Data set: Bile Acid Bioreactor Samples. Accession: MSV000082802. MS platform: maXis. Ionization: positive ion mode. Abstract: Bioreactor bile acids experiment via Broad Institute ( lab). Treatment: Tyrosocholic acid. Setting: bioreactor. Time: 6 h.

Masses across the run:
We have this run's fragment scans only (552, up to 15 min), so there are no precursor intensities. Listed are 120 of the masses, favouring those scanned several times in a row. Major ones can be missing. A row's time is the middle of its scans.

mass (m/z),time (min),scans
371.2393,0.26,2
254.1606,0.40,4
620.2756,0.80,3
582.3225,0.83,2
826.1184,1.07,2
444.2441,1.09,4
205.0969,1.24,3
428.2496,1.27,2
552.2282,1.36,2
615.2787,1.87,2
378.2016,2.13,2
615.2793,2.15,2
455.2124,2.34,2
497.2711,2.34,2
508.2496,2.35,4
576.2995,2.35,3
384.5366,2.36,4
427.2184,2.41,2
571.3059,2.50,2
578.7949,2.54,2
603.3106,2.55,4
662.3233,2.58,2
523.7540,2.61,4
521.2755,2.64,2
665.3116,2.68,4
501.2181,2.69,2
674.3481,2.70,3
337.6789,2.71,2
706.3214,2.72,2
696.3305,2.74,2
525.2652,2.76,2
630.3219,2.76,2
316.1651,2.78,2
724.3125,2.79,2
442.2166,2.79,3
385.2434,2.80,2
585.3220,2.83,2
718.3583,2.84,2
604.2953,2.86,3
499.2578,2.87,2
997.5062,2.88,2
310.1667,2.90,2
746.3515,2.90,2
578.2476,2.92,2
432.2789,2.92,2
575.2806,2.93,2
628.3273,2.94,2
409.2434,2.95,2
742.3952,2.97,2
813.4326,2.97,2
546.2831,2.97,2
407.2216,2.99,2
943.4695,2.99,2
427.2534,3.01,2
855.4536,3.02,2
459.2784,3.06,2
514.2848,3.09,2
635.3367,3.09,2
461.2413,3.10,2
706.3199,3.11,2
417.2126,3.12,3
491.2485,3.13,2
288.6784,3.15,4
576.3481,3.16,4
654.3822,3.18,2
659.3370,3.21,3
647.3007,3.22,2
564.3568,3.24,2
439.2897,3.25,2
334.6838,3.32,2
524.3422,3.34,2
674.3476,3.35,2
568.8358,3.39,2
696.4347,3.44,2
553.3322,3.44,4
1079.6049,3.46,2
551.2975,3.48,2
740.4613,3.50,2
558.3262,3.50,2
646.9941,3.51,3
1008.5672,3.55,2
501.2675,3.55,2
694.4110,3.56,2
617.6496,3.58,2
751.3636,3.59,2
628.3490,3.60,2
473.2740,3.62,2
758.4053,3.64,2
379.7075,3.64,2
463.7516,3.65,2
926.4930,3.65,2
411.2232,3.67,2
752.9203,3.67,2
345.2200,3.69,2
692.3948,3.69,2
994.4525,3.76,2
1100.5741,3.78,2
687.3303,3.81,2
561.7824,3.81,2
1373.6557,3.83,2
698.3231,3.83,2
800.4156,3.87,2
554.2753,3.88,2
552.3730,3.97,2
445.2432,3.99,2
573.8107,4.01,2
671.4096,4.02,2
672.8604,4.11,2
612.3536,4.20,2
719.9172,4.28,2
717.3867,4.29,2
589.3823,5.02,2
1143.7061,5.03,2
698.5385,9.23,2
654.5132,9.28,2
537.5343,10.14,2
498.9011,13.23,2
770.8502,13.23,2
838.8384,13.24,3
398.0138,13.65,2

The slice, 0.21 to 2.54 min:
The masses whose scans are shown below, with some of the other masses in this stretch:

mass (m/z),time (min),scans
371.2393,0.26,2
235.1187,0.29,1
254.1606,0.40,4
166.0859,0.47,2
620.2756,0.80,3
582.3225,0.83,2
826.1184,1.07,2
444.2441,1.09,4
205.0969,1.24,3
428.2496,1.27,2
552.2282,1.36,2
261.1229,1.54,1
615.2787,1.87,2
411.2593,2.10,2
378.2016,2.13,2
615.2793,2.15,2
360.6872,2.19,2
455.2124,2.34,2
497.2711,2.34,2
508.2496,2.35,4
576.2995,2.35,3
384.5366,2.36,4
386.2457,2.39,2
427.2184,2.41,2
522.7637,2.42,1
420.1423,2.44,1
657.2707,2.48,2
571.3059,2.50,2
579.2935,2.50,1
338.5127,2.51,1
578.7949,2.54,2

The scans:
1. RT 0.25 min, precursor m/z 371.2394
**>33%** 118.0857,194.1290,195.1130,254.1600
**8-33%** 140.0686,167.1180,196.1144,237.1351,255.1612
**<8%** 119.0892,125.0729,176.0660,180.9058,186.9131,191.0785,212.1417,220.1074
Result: Small ions: 118.0857 C5H12NO2+. Formula: undetermined. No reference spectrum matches.

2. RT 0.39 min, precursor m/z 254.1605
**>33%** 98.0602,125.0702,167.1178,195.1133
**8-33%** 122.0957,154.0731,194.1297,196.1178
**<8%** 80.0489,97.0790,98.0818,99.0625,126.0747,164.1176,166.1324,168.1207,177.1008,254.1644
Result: [M+H]+ of C11H19N5O2; a weak lead is Verpacamide A, NC(N)=NCCCC1NC(=O)C2CCCN2C1=O or something close to it. Likely class: Carboxylic acids and derivatives.

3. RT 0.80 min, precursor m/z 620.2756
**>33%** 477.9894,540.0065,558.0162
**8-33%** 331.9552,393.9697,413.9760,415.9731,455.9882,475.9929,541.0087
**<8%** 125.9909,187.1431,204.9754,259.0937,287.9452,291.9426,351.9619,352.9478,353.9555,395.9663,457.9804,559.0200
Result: Ion formula C25H42N5O13+; adduct and structure open. A better scan would help confirm this. Some main peaks are unassigned, so the spectrum may be mixed.

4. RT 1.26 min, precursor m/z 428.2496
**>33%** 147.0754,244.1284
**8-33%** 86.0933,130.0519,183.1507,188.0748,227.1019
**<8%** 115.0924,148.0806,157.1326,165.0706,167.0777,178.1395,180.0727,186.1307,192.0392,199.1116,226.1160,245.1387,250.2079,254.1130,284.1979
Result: Likely formula C19H33N5O6 ([M+H]+, ion C19H34N5O6+). A better scan would help confirm this.
Possible structures for C19H33N5O6 [M+H]+ (probability):
  0.12 CCC(C)C(NC(=O)C(C)N)C(=O)N1CCCC1C(=O)NC(CCC(N)=O)C(=O)O (in silico)
  0.08 CC(C)CC(NC(=O)C(C)N)C(=O)N1CCCC1C(=O)NC(CCC(N)=O)C(=O)O (in silico)
  0.80 none of these

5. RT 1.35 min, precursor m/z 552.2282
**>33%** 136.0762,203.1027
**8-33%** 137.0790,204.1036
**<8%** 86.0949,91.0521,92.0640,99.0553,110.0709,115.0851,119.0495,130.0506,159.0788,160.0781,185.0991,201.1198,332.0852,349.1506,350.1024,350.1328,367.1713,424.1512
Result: [M+H]+ of C24H33N5O10; a weak lead is CC(NC(=O)C(N)CC(=O)O)C(=O)NC(Cc1ccc(O)cc1)C(=O)N1CCCC1C(=O)NC(CO)C(=O)O or something close to it.

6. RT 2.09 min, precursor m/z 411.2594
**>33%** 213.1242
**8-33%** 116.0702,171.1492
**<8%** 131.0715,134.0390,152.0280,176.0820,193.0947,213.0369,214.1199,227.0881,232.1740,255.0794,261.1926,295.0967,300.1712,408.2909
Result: [M+H]+ of C20H34N4O5; probably CC(C)C(N)C(=O)NC(C(=O)N1CCCC1C(=O)N1CCCC1C(=O)O)C(C)C or a near isomer.

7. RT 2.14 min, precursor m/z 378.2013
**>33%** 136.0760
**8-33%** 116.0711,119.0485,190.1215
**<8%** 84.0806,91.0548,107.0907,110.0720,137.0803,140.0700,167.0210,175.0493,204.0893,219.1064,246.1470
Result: [M+H]+ of C19H27N3O5; probably Tyr-Val-Pro, CC(C)C(NC(=O)C(N)Cc1ccc(O)cc1)C(=O)N1CCCC1C(=O)O or a near isomer. Likely class: Carboxylic acids and derivatives.

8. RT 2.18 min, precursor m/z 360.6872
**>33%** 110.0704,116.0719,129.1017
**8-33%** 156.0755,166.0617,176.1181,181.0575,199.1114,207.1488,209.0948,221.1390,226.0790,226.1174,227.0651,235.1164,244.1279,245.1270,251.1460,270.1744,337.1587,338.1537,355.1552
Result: Small ions: 116.0719 C5H10NO2+. Formula: undetermined. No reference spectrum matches.

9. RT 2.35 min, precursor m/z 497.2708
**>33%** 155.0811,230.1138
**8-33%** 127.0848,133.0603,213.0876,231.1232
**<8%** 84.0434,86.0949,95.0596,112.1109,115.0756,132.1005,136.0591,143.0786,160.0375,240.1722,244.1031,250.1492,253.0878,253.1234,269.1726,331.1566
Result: [M+H]+ of C22H36N6O7; a weak lead is CCC(C)C(NC(=O)C1CCCN1C(=O)CN)C(=O)N1CCCC1C(=O)NC(CC(N)=O)C(=O)O or something close to it. Likely class: Polypeptides.

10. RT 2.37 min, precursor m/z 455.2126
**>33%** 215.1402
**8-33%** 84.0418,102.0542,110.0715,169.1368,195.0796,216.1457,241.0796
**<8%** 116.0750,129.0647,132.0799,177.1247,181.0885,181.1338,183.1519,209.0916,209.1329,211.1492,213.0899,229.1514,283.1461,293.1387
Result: Likely formula C20H30N4O8 ([M+H]+, ion C20H31N4O8+). A better scan would help confirm this.
Possible structures for C20H30N4O8 [M+H]+ (probability):
  0.13 CC(C)C(NC(=O)C1CCCN1C(=O)C(CCC(=O)O)NC(=O)C1CCC(=O)N1)C(=O)O (in silico)
  0.87 none of these

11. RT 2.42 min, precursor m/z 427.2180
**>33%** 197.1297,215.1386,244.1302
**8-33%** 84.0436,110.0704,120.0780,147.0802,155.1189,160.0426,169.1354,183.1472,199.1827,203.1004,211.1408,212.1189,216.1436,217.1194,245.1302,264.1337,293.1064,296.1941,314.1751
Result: Ion formula probably C19H31N4O7+. A better scan would help confirm this.

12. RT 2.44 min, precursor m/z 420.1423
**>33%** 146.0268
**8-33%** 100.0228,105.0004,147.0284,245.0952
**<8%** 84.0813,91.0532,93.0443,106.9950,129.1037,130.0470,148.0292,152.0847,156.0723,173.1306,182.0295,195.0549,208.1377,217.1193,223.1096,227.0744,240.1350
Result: Likely formula C16H25N3O8S ([M+H]+, ion C16H26N3O8S+).

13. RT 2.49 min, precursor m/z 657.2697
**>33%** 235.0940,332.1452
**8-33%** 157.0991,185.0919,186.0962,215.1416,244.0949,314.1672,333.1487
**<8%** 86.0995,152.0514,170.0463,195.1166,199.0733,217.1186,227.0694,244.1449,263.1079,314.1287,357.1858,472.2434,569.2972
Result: Likely formula C27H40N6O13 ([M+H]+, ion C27H41N6O13+). A better scan would help confirm this.
Possible structures for C27H40N6O13 [M+H]+ (probability):
  0.18 CC(C)C(NC(=O)C(CC(=O)O)NC(=O)C1CCC(=O)N1)C(=O)N1CCCC1C(=O)NC(CO)C(=O)NC(CCC(=O)O)C(=O)O (in silico)
  0.82 none of these

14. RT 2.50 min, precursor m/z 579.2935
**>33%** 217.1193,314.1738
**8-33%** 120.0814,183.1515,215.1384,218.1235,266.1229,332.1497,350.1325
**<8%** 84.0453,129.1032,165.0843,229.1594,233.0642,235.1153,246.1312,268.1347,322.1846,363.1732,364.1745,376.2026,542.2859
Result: Small ions: 84.0453 C4H6NO+. Formula: undetermined. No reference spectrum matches.

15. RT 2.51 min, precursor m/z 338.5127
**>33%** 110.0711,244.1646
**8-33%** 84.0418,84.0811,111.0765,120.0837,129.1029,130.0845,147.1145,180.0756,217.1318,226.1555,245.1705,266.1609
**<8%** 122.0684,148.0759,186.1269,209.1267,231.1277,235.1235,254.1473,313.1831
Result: Small ions: 84.0811 C5H10N+. Possible markers: 84.0811 (lysine or pipecolate immonium). Formula: undetermined. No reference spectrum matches.

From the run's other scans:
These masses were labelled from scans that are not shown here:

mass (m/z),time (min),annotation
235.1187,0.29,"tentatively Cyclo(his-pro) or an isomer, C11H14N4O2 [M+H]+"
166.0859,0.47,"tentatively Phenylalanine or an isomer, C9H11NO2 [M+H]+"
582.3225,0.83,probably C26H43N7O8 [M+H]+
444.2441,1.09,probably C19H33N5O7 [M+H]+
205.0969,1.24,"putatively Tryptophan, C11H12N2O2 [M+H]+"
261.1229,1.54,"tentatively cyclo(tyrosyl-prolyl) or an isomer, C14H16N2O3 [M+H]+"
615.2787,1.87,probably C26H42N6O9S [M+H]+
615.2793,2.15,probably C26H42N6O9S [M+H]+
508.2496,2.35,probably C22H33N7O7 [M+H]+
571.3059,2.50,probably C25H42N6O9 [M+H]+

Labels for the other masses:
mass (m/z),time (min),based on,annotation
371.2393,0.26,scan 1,not assigned
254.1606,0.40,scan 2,"tentatively Verpacamide A or an isomer, C11H19N5O2 [M+H]+"
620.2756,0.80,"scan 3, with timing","probably C25H42N5O13+ (the spectrum may be mixed), though it may just be [M+K]+ of the molecule that gives 582.3225 (C26H43N7O8)"
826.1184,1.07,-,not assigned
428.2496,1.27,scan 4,probably C19H33N5O6 [M+H]+
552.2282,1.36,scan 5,"tentatively CC(NC(=O)C(N)CC(=O)O)C(=O)NC(Cc1ccc(O)cc1)C(=O)N1CCCC1C(=O)NC(CO)C(=O)O or an isomer, C24H33N5O10 [M+H]+"
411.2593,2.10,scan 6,"likely CC(C)C(N)C(=O)NC(C(=O)N1CCCC1C(=O)N1CCCC1C(=O)O)C(C)C or an isomer, C20H34N4O5 [M+H]+"
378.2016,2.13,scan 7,"likely Tyr-Val-Pro or an isomer, C19H27N3O5 [M+H]+"
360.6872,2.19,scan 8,not assigned
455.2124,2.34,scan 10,probably C20H30N4O8 [M+H]+
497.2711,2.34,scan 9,"tentatively CCC(C)C(NC(=O)C1CCCN1C(=O)CN)C(=O)N1CCCC1C(=O)NC(CC(N)=O)C(=O)O or an isomer, C22H36N6O7 [M+H]+"
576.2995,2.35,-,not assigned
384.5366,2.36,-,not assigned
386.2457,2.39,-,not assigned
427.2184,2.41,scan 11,tentatively C19H31N4O7+
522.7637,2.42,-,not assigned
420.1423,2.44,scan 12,probably C16H25N3O8S [M+H]+
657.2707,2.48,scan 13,probably C27H40N6O13 [M+H]+
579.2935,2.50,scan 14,not assigned
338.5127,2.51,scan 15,not assigned
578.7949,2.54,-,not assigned